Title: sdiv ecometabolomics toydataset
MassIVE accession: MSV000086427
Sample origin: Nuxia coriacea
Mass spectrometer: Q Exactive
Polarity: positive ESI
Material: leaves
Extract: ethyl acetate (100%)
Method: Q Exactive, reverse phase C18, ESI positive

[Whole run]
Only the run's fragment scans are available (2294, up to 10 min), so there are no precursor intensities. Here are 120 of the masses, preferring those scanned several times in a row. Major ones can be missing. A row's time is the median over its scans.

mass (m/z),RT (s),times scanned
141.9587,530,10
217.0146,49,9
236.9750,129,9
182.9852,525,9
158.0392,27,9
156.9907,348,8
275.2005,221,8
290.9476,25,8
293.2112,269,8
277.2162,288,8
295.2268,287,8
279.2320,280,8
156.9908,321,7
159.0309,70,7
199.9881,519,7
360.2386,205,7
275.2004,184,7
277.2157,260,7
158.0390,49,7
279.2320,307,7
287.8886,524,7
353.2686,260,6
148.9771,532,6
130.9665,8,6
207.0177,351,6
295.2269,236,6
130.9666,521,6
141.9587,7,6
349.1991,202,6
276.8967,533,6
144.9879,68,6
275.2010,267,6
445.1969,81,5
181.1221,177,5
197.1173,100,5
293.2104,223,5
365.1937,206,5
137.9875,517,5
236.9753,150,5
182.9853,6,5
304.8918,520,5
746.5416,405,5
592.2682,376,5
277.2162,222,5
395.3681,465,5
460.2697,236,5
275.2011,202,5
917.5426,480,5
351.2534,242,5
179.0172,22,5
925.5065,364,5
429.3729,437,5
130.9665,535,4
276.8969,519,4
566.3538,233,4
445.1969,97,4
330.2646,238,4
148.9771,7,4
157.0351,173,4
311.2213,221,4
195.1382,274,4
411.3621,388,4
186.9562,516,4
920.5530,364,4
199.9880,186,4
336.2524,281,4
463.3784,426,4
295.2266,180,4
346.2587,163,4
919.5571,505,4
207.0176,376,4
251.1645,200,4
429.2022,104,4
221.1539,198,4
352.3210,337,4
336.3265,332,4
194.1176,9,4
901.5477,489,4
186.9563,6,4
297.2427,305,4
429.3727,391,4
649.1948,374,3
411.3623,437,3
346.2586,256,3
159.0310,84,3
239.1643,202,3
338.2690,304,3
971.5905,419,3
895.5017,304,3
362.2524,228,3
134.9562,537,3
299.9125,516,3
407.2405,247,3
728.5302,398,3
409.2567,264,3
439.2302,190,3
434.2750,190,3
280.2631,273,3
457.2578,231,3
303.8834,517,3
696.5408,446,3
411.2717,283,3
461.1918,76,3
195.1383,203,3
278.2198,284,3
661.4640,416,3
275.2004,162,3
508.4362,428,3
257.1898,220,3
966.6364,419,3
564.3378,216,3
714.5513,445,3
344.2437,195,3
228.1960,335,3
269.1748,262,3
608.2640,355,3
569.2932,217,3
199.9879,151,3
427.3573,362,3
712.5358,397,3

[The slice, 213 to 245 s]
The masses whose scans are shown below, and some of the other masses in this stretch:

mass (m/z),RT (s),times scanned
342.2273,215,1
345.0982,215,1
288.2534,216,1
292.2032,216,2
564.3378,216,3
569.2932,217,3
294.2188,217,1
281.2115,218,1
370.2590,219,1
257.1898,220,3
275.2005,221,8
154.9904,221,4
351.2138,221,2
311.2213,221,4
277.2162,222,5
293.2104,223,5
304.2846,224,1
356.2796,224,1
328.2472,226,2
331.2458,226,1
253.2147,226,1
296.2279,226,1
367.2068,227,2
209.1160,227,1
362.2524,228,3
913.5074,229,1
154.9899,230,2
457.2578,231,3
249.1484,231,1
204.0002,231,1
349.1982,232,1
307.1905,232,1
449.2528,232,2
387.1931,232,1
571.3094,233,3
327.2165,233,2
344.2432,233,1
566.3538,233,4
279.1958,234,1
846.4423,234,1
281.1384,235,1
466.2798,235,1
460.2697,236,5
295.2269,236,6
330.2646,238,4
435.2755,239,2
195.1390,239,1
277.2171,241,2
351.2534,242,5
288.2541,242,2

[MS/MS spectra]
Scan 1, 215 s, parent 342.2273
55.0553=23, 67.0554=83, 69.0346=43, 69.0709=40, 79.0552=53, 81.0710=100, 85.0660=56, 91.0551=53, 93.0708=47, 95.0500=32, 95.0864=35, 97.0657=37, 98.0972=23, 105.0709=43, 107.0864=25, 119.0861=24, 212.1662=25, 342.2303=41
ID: Ion formula C18H32NO5+; adduct and structure open. Confidence 0.99.
Assigned peaks: m/z 342.2303 C18H32NO5+ precursor | m/z 212.1662 C12H22NO2+ | m/z 119.0861 C9H11+ | m/z 107.0864 C8H11+ | m/z 105.0709 C8H9+ | m/z 97.0657 C6H9O+ | m/z 95.0864 C7H11+ | m/z 95.0500 C6H7O+ | m/z 93.0708 C7H9+ | m/z 91.0551 C7H7+ | m/z 85.0660 C5H9O+ | m/z 81.0710 C6H9+ | m/z 79.0552 C6H7+ | m/z 69.0709 C5H9+ | m/z 69.0346 C4H5O+ | m/z 67.0554 C5H7+ | m/z 55.0553 C4H7+

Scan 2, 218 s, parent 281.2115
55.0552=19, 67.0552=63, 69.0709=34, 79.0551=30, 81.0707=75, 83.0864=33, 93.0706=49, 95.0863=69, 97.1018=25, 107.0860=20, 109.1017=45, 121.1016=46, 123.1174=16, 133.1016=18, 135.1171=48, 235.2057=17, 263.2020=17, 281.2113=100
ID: Ion formula C17H29O3+; adduct and structure open. Confidence 1.00.
Assigned peaks: m/z 281.2113 C17H29O3+ precursor | m/z 263.2020 C17H27O2+ (H2O lost) | m/z 235.2057 C16H27O+ (CH2O2 lost) | m/z 135.1171 C10H15+ | m/z 133.1016 C10H13+ | m/z 123.1174 C9H15+ | m/z 121.1016 C9H13+ | m/z 109.1017 C8H13+ | m/z 107.0860 C8H11+ | m/z 97.1018 C7H13+ | m/z 95.0863 C7H11+ | m/z 93.0706 C7H9+ | m/z 83.0864 C6H11+ | m/z 81.0707 C6H9+ | m/z 79.0551 C6H7+ | m/z 69.0709 C5H9+ | m/z 67.0552 C5H7+ | m/z 55.0552 C4H7+

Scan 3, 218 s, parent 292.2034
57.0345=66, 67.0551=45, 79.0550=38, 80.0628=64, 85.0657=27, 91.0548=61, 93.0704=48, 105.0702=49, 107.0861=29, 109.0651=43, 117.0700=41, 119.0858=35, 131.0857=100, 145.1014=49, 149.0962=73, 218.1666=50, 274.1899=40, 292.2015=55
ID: Tentative formulas, best first: C16H26N3O2+ 0.45. By mass alone: 145.1014 C11H13+, 131.0857 C10H11+, 119.0858 C9H11+, 117.0700 C9H9+, 107.0861 C8H11+, 105.0702 C8H9+, 93.0704 C7H9+, 91.0548 C7H7+, 85.0657 C5H9O+, 79.0550 C6H7+, 67.0551 C5H7+, 57.0345 C3H5O+.

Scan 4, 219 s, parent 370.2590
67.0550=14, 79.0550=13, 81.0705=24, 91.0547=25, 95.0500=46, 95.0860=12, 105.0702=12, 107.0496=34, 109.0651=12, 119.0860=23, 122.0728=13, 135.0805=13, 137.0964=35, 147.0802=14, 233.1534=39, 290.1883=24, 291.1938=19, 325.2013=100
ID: Ion formula C20H36NO5+; adduct and structure open. Confidence 0.99.
Assigned peaks: m/z 325.2013 C18H29O5+ (C2H7N lost) | m/z 290.1883 C18H26O3+• | m/z 147.0802 C10H11O+ | m/z 137.0964 C9H13O+ | m/z 135.0805 C9H11O+ | m/z 122.0728 C8H10O+• | m/z 119.0860 C9H11+ | m/z 109.0651 C7H9O+ | m/z 107.0496 C7H7O+ | m/z 105.0702 C8H9+ | m/z 95.0860 C7H11+ | m/z 95.0500 C6H7O+ | m/z 91.0547 C7H7+ | m/z 81.0705 C6H9+ | m/z 79.0550 C6H7+ | m/z 67.0550 C5H7+

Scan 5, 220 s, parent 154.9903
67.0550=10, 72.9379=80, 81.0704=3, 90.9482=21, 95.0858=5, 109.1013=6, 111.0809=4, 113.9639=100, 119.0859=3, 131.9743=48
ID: Reads as inorganic or metal-containing ion. Confidence 0.80.

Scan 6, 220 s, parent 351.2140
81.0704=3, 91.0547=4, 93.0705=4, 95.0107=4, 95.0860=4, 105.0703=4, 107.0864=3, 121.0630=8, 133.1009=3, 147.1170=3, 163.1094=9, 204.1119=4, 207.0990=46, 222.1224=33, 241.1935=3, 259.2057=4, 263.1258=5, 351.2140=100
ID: C18H32NaO5+; most likely C18H32O5 as [M+Na]+. No structure assigned. Confidence 0.91.
Assigned peaks: m/z 351.2140 C18H32NaO5+ precursor | m/z 263.1258 C13H20NaO4+ (C5H12O lost) | m/z 207.0990 C10H16NaO3+ | m/z 163.1094 C9H16NaO+ | m/z 147.1170 C11H15+ | m/z 133.1009 C10H13+ | m/z 121.0630 C6H10NaO+ | m/z 107.0864 C8H11+ | m/z 105.0703 C8H9+ | m/z 95.0860 C7H11+ | m/z 95.0107 C3H4NaO2+ | m/z 93.0705 C7H9+ | m/z 91.0547 C7H7+ | m/z 81.0704 C6H9+

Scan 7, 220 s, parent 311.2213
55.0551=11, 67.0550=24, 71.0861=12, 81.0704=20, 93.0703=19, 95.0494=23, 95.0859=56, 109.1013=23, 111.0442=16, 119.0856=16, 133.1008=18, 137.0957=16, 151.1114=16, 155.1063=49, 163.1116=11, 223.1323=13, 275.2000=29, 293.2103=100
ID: Ion formula C18H31O4+; adduct and structure open. Confidence 1.00.
Assigned peaks: m/z 163.1116 C11H15O+ | m/z 137.0957 C9H13O+ | m/z 133.1008 C10H13+ | m/z 119.0856 C9H11+ | m/z 111.0442 C6H7O2+ | m/z 109.1013 C8H13+ | m/z 95.0859 C7H11+ | m/z 95.0494 C6H7O+ | m/z 93.0703 C7H9+ | m/z 81.0704 C6H9+ | m/z 71.0861 C5H11+ | m/z 67.0550 C5H7+ | m/z 55.0551 C4H7+

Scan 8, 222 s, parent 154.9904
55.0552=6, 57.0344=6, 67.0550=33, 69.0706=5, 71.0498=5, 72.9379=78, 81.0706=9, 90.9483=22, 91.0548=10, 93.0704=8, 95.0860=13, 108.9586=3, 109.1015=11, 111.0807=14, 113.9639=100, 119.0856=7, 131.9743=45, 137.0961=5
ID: Reads as iron adduct ion (FeC4H7N2O+). Confidence 0.95.

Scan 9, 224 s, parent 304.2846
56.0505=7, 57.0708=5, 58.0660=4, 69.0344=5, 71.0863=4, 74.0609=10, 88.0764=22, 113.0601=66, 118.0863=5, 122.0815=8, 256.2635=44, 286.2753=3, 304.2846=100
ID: Ion formula C17H38NO3+; adduct and structure open. Confidence 0.99.
Assigned peaks: m/z 304.2846 C17H38NO3+ precursor | m/z 286.2753 C17H36NO2+ (H2O lost) | m/z 256.2635 C16H34NO+ (CH4O2 lost) | m/z 122.0815 C4H12NO3+ | m/z 118.0863 C5H12NO2+ | m/z 113.0601 C6H9O2+ | m/z 88.0764 C4H10NO+ | m/z 74.0609 C3H8NO+ | m/z 71.0863 C5H11+ | m/z 69.0344 C4H5O+ | m/z 58.0660 C3H8N+ | m/z 57.0708 C4H9+ | m/z 56.0505 C3H6N+

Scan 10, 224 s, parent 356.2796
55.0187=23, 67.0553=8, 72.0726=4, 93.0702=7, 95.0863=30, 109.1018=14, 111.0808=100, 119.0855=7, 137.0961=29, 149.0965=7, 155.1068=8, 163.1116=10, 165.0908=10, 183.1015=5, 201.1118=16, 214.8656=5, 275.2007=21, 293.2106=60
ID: Ion formula C20H38NO4+; adduct and structure open. Confidence 1.00.
Assigned peaks: m/z 275.2007 C18H27O2+ | m/z 183.1015 C10H15O3+ | m/z 165.0908 C10H13O2+ | m/z 163.1116 C11H15O+ | m/z 155.1068 C9H15O2+ | m/z 149.0965 C10H13O+ | m/z 137.0961 C9H13O+ | m/z 119.0855 C9H11+ | m/z 111.0808 C7H11O+ | m/z 109.1018 C8H13+ | m/z 95.0863 C7H11+ | m/z 93.0702 C7H9+ | m/z 67.0553 C5H7+ | m/z 55.0187 C3H3O+

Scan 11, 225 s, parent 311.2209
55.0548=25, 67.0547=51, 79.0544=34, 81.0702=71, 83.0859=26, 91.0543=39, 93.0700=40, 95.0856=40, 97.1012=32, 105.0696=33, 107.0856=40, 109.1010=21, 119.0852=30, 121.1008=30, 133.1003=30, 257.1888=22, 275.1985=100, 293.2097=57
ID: Ion formula C18H31O4+; adduct and structure open. Confidence 1.00.
Assigned peaks: m/z 121.1008 C9H13+ | m/z 119.0852 C9H11+ | m/z 109.1010 C8H13+ | m/z 107.0856 C8H11+ | m/z 105.0696 C8H9+ | m/z 97.1012 C7H13+ | m/z 95.0856 C7H11+ | m/z 93.0700 C7H9+ | m/z 91.0543 C7H7+ | m/z 83.0859 C6H11+ | m/z 81.0702 C6H9+ | m/z 79.0544 C6H7+ | m/z 67.0547 C5H7+ | m/z 55.0548 C4H7+

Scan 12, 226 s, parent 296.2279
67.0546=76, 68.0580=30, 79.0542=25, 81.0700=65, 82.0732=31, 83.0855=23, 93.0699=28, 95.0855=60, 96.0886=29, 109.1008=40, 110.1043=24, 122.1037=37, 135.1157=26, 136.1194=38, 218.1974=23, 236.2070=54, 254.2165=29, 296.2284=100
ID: Precursor loses C2H4O2 to 236.2070. By mass alone: 95.0855 C7H11+, 93.0699 C7H9+, 83.0855 C6H11+, 81.0700 C6H9+, 79.0542 C6H7+, 67.0546 C5H7+.

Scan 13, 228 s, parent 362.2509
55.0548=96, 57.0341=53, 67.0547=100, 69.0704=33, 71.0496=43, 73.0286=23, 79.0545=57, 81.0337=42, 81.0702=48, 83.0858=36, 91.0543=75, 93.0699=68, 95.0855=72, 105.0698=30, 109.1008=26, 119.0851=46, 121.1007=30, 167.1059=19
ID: C18H36NO6+; most likely C18H32O6 as [M+NH4]+. No structure assigned. Confidence 0.79.
Assigned peaks: m/z 121.1007 C9H13+ | m/z 119.0851 C9H11+ | m/z 109.1008 C8H13+ | m/z 105.0698 C8H9+ | m/z 95.0855 C7H11+ | m/z 93.0699 C7H9+ | m/z 91.0543 C7H7+ | m/z 83.0858 C6H11+ | m/z 81.0702 C6H9+ | m/z 81.0337 C5H5O+ | m/z 79.0545 C6H7+ | m/z 73.0286 C3H5O2+ | m/z 71.0496 C4H7O+ | m/z 69.0704 C5H9+ | m/z 67.0547 C5H7+ | m/z 57.0341 C3H5O+ | m/z 55.0548 C4H7+

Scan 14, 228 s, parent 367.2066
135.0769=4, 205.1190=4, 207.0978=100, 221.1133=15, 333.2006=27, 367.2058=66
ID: Elutes with scan 13, and together they fit one molecule, C18H32O6, as [M+NH4]+ there and [M+Na]+ here. Going by this scan only: Tentative formulas, best first: C15H31N2O8+ 0.11.

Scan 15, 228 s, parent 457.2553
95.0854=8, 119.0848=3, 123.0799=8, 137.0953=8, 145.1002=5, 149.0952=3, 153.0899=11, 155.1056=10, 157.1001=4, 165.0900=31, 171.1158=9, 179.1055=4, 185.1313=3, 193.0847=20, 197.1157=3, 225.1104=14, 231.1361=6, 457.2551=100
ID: Tentative formulas, best first: C25H38NaO6+ 0.14. By mass alone: 95.0854 C7H11+.

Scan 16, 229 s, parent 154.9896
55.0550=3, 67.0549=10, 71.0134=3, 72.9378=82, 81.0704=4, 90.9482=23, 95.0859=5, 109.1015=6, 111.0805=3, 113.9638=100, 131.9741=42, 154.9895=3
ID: Reads as inorganic or metal-containing ion. Confidence 0.80.

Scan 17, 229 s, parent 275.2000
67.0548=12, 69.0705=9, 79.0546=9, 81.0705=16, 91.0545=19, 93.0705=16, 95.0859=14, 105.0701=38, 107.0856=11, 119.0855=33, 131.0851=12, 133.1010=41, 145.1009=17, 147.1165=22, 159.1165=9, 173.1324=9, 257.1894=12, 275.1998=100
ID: Tentative formulas, best first: C18H27O2+ 0.88. Assuming C18H27O2+: fragment formulas: 173.1324 C13H17+, 145.1009 C11H13+, 133.1010 C10H13+, 119.0855 C9H11+, 107.0856 C8H11+, 105.0701 C8H9+, 95.0859 C7H11+, 93.0705 C7H9+, 91.0545 C7H7+, 81.0705 C6H9+, 79.0546 C6H7+, 69.0705 C5H9+, 67.0548 C5H7+. Precursor loses H2O to 257.1894.

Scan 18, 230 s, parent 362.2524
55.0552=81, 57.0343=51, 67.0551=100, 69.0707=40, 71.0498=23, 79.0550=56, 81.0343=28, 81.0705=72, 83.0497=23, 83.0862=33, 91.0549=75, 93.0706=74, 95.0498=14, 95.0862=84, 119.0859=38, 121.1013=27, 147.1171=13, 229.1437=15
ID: C18H36NO6+; most likely C18H32O6 as [M+NH4]+. No structure assigned. Confidence 0.78.
Assigned peaks: m/z 229.1437 C12H21O4+ | m/z 147.1171 C11H15+ | m/z 121.1013 C9H13+ | m/z 119.0859 C9H11+ | m/z 95.0862 C7H11+ | m/z 95.0498 C6H7O+ | m/z 93.0706 C7H9+ | m/z 91.0549 C7H7+ | m/z 83.0862 C6H11+ | m/z 83.0497 C5H7O+ | m/z 81.0705 C6H9+ | m/z 81.0343 C5H5O+ | m/z 79.0550 C6H7+ | m/z 71.0498 C4H7O+ | m/z 69.0707 C5H9+ | m/z 67.0551 C5H7+ | m/z 57.0343 C3H5O+ | m/z 55.0552 C4H7+

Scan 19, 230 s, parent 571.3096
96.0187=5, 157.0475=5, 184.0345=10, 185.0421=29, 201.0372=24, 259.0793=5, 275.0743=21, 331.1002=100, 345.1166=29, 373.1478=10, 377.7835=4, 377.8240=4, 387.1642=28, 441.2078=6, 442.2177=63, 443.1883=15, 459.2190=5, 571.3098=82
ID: C27H48NaO11+; most likely C27H48O11 as [M+Na]+. No structure assigned. Another ion of the same compound would help confirm this. Confidence 0.89.
Assigned peaks: m/z 571.3098 C27H48NaO11+ precursor | m/z 443.1883 C19H32NaO10+ | m/z 387.1642 C16H28NaO9+ | m/z 373.1478 C15H26NaO9+ | m/z 345.1166 C13H22NaO9+ | m/z 331.1002 C12H20NaO9+ | m/z 275.0743 C9H16NaO8+ | m/z 259.0793 C9H16NaO7+ | m/z 201.0372 C6H10NaO6+ | m/z 185.0421 C6H10NaO5+ | m/z 157.0475 C5H10NaO4+

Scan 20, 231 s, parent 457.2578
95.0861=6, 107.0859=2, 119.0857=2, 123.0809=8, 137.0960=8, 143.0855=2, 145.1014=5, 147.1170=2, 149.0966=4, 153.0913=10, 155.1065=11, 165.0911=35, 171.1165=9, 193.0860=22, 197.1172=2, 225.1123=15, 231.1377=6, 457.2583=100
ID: Tentative formulas, best first: C27H37O6+ 0.71; C20H42O9P+ 0.09. Assuming C27H37O6+: assigned product ions: 231.1377 C15H19O2+, 225.1123 C12H17O4+, 197.1172 C11H17O3+, 193.0860 C11H13O3+, 165.0911 C10H13O2+, 155.1065 C9H15O2+, 153.0913 C9H13O2+, 149.0966 C10H13O+, 147.1170 C11H15+, 145.1014 C11H13+, 143.0855 C11H11+, 137.0960 C9H13O+, 123.0809 C8H11O+, 119.0857 C9H11+, 107.0859 C8H11+, 95.0861 C7H11+.

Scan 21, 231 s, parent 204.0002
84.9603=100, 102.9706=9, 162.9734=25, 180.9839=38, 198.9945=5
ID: Reads as inorganic or metal-containing ion. Confidence 0.80.

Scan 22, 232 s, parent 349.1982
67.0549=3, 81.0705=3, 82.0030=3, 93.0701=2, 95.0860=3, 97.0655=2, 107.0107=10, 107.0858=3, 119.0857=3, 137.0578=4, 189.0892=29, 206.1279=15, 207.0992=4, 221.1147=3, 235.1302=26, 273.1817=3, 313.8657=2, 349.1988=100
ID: C18H30NaO5+; most likely C18H30O5 as [M+Na]+. No structure assigned. A better scan would help confirm this. Confidence 0.82.
Assigned peaks: m/z 349.1988 C18H30NaO5+ precursor | m/z 235.1302 C12H20NaO3+ | m/z 221.1147 C11H18NaO3+ | m/z 207.0992 C10H16NaO3+ | m/z 189.0892 C10H14NaO2+ | m/z 137.0578 C6H10NaO2+ | m/z 119.0857 C9H11+ | m/z 107.0858 C8H11+ | m/z 107.0107 C4H4NaO2+ | m/z 97.0655 C6H9O+ | m/z 95.0860 C7H11+ | m/z 93.0701 C7H9+ | m/z 81.0705 C6H9+ | m/z 67.0549 C5H7+

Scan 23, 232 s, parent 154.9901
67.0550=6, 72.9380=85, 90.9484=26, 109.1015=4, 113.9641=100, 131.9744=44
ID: Reads as inorganic or metal-containing ion. Confidence 0.80.

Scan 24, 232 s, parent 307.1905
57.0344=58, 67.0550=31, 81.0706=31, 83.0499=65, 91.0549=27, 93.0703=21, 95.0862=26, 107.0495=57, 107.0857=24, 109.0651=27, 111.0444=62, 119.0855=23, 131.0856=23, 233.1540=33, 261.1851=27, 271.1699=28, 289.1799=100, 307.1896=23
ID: A weak lead: FA 18:5;O2, C18H26O4, [M+H]+. Confidence 0.51.
Assigned peaks: m/z 307.1896 C18H27O4+ precursor | m/z 289.1799 C18H25O3+ (H2O lost) | m/z 271.1699 C18H23O2+ (2 H2O lost) | m/z 261.1851 C17H25O2+ (CH2O2 lost) | m/z 233.1540 C15H21O2+ (C3H6O2 lost) | m/z 131.0856 C10H11+ | m/z 119.0855 C9H11+ | m/z 111.0444 C6H7O2+ | m/z 109.0651 C7H9O+ | m/z 107.0857 C8H11+ | m/z 107.0495 C7H7O+ | m/z 95.0862 C7H11+ | m/z 93.0703 C7H9+ | m/z 91.0549 C7H7+ | m/z 83.0499 C5H7O+ | m/z 81.0706 C6H9+ | m/z 67.0550 C5H7+ | m/z 57.0344 C3H5O+

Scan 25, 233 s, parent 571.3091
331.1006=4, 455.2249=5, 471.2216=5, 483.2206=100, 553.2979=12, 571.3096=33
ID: C27H48NaO11+; most likely C27H48O11 as [M+Na]+. No structure assigned. Another ion of the same compound would help confirm this. Confidence 0.89.
Assigned peaks: m/z 571.3096 C27H48NaO11+ precursor | m/z 553.2979 C27H46NaO10+ (H2O lost) | m/z 483.2206 C22H36NaO10+ (C5H12O lost) | m/z 471.2216 C21H36NaO10+ | m/z 455.2249 C21H36NaO9+

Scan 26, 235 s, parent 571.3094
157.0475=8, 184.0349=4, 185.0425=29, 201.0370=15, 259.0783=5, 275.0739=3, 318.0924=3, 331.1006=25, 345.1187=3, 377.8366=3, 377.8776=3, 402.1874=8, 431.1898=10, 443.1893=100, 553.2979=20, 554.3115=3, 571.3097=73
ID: C27H48NaO11+; most likely C27H48O11 as [M+Na]+. No structure assigned. Another ion of the same compound would help confirm this. Confidence 0.87.
Assigned peaks: m/z 571.3097 C27H48NaO11+ precursor | m/z 553.2979 C27H46NaO10+ (H2O lost) | m/z 443.1893 C19H32NaO10+ | m/z 431.1898 C18H32NaO10+ | m/z 331.1006 C12H20NaO9+ | m/z 201.0370 C6H10NaO6+ | m/z 185.0425 C6H10NaO5+ | m/z 157.0475 C5H10NaO4+

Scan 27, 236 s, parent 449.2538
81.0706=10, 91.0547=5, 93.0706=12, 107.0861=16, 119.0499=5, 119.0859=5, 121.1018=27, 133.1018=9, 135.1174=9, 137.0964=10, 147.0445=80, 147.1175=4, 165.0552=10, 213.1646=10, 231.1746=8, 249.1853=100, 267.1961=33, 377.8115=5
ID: C25H37O7+; most likely C25H36O7 as [M+H]+. No structure assigned. Confidence 0.84.
Assigned peaks: m/z 267.1961 C16H27O3+ | m/z 249.1853 C16H25O2+ | m/z 231.1746 C16H23O+ | m/z 213.1646 C16H21+ | m/z 165.0552 C9H9O3+ | m/z 147.1175 C11H15+ | m/z 147.0445 C9H7O2+ | m/z 137.0964 C9H13O+ | m/z 135.1174 C10H15+ | m/z 133.1018 C10H13+ | m/z 121.1018 C9H13+ | m/z 119.0859 C9H11+ | m/z 119.0499 C8H7O+ | m/z 107.0861 C8H11+ | m/z 93.0706 C7H9+ | m/z 91.0547 C7H7+ | m/z 81.0706 C6H9+

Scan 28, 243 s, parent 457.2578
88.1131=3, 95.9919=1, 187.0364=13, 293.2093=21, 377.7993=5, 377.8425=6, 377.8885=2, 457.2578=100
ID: C25H38NaO6+; most likely C25H38O6 as [M+Na]+. No structure assigned. A better scan would help confirm this. Confidence 0.76.
Assigned peaks: m/z 457.2578 C25H38NaO6+ precursor | m/z 293.2093 C16H30NaO3+ | m/z 187.0364 C9H8NaO3+

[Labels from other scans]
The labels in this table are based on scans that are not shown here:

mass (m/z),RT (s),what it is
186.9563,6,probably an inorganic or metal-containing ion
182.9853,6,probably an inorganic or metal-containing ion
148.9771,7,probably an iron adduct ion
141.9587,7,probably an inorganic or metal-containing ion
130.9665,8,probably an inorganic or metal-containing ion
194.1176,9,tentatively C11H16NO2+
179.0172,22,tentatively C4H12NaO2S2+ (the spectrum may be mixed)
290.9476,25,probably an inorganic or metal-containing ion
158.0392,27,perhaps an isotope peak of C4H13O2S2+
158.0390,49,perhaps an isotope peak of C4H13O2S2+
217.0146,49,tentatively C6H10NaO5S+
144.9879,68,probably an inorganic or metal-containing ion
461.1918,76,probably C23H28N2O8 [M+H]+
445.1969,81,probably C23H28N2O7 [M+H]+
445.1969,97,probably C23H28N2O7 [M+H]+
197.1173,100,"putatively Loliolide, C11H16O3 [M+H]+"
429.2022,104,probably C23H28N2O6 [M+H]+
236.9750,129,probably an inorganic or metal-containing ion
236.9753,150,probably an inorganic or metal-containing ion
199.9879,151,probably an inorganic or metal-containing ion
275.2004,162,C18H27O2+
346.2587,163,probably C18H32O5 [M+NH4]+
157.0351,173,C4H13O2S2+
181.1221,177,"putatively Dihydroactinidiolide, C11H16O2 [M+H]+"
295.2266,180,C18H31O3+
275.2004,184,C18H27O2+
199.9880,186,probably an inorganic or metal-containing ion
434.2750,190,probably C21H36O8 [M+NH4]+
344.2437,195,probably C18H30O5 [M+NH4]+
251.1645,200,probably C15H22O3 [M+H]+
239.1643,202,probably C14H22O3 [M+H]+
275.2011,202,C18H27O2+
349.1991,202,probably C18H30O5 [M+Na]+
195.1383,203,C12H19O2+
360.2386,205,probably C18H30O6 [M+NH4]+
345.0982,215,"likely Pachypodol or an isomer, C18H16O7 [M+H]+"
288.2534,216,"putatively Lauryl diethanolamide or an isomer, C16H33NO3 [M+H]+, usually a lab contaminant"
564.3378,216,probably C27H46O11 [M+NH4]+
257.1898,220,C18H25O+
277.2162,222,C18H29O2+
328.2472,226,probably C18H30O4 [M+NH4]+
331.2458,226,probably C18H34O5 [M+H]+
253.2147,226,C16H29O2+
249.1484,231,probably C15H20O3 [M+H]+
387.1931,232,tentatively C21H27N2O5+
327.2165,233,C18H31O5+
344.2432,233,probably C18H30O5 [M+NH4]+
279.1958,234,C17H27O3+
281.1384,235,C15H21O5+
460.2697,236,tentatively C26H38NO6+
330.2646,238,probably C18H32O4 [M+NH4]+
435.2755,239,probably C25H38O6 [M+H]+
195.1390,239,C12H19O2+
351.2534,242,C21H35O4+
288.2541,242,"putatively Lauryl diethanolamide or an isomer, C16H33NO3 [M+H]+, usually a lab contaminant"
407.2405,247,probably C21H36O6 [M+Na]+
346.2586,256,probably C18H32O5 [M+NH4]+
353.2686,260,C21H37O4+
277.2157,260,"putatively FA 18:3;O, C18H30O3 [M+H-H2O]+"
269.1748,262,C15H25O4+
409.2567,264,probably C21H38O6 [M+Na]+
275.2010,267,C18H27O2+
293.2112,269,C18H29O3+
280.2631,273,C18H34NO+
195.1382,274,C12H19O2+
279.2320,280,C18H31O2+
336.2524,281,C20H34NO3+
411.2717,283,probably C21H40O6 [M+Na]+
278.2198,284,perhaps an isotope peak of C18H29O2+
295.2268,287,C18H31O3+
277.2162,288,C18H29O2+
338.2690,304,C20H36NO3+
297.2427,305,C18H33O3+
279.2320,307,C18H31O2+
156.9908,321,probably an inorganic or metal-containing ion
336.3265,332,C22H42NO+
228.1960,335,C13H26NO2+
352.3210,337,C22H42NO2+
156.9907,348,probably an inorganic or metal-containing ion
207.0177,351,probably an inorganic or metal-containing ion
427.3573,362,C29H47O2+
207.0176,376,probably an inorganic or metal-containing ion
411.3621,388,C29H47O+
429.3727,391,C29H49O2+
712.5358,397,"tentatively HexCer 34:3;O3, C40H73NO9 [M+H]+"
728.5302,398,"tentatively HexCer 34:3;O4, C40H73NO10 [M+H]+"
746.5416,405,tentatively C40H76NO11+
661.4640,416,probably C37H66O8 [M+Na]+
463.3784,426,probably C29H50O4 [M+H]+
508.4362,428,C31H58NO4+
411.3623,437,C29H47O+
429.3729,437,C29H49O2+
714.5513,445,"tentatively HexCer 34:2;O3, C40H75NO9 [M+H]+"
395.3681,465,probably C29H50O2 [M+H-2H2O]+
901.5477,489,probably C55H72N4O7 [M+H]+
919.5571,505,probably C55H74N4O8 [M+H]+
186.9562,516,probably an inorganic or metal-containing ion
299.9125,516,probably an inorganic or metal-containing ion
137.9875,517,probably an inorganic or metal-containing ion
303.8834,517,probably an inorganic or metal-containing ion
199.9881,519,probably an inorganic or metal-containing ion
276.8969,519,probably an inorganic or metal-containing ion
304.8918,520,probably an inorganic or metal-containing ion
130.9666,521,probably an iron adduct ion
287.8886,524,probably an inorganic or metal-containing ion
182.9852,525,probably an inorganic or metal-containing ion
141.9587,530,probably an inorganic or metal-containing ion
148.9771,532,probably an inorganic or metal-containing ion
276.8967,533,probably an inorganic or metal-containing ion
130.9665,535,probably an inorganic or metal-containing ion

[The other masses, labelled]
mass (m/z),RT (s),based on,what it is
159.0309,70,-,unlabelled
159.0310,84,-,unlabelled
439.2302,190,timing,probably [M+Na]+ of the molecule that gives 434.2750 (C21H36O8)
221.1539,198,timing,probably [M+H-H2O]+ of the molecule that gives 239.1643 (C14H22O3)
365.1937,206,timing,probably [M+Na]+ of the molecule that gives 360.2386 (C18H30O6)
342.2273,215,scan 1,C18H32NO5+
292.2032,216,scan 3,unlabelled
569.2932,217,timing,probably [M+Na]+ of the molecule that gives 564.3378 (C27H46O11)
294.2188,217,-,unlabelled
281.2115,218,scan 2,C17H29O3+
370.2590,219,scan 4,C20H36NO5+
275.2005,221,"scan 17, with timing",probably [M+H-2H2O]+ of the molecule that gives 328.2472 (C18H30O4)
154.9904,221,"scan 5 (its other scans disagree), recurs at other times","probably an inorganic or metal-containing ion (perhaps background, or a peak's tail)"
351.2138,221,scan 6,probably C18H32O5 [M+Na]+
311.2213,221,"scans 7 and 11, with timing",probably [M+H]+ of the molecule that gives 328.2472 (C18H30O4)
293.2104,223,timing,probably [M+H-H2O]+ of the molecule that gives 328.2472 (C18H30O4)
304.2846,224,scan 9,C17H38NO3+
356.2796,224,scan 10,C20H38NO4+
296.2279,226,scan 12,unlabelled
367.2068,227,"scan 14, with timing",probably [M+Na]+ of the molecule that gives 362.2524 (C18H32O6)
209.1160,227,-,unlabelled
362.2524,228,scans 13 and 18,probably C18H32O6 [M+NH4]+
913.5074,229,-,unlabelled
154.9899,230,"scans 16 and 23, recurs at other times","probably an inorganic or metal-containing ion (perhaps background, or a peak's tail)"
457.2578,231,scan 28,probably C25H38O6 [M+Na]+
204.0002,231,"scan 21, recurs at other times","probably an inorganic or metal-containing ion (perhaps background, or a peak's tail)"
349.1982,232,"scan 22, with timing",probably [M+Na]+ of the molecule that gives 344.2432 (C18H30O5)
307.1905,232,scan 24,"tentatively FA 18:5;O2, C18H26O4 [M+H]+"
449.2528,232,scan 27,probably C25H36O7 [M+H]+
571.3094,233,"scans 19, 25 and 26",probably C27H48O11 [M+Na]+
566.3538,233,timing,probably [M+NH4]+ of the molecule that gives 571.3094 (C27H48O11)
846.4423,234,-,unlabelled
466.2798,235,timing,probably [M+NH4]+ of the molecule that gives 449.2528 (C25H36O7)
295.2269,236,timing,probably [M+H-H2O]+ of the molecule that gives 330.2646 (C18H32O4)
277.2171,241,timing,probably [M+H-2H2O]+ of the molecule that gives 330.2646 (C18H32O4)
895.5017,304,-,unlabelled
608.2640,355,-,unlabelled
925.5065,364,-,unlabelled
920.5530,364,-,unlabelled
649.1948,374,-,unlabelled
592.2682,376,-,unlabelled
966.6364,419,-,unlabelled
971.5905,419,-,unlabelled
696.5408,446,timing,probably [M+H-H2O]+ of the molecule that gives 714.5513 (tentatively HexCer 34:2;O3)
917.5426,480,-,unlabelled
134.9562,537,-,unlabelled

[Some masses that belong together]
- At 190 s, 2 masses probably come from one molecule, C21H36O8: 434.2750 [M+NH4]+ and 439.2302 [M+Na]+.
- At 202 s, 2 masses probably come from one molecule, C14H22O3: 239.1643 [M+H]+ and 221.1539 [M+H-H2O]+.
- At 205 s, 2 masses probably come from one molecule, C18H30O6: 360.2386 [M+NH4]+ and 365.1937 [M+Na]+.
- At 216 s, 2 masses probably come from one molecule, C27H46O11: 564.3378 [M+NH4]+ and 569.2932 [M+Na]+.
- At 226 s, 4 masses probably come from one molecule, C18H30O4: 328.2472 [M+NH4]+, 311.2213 [M+H]+, 293.2104 [M+H-H2O]+ and 275.2005 [M+H-2H2O]+.
- At 228 s, 2 masses probably come from one molecule, C18H32O6: 362.2524 [M+NH4]+ and 367.2068 [M+Na]+.
- At 232 s, 2 masses probably come from one molecule, C25H36O7: 449.2528 [M+H]+ and 466.2798 [M+NH4]+.
- At 233 s, 2 masses probably come from one molecule, C27H48O11: 571.3094 [M+Na]+ and 566.3538 [M+NH4]+.
- At 233 s, 2 masses probably come from one molecule, C18H30O5: 344.2432 [M+NH4]+ and 349.1982 [M+Na]+.
- At 238 s, 3 masses probably come from one molecule, C18H32O4: 330.2646 [M+NH4]+, 295.2269 [M+H-H2O]+ and 277.2171 [M+H-2H2O]+.
- At 445 s, 2 masses probably come from one molecule, tentatively HexCer 34:2;O3 (C40H75NO9): 714.5513 [M+H]+ and 696.5408 [M+H-H2O]+.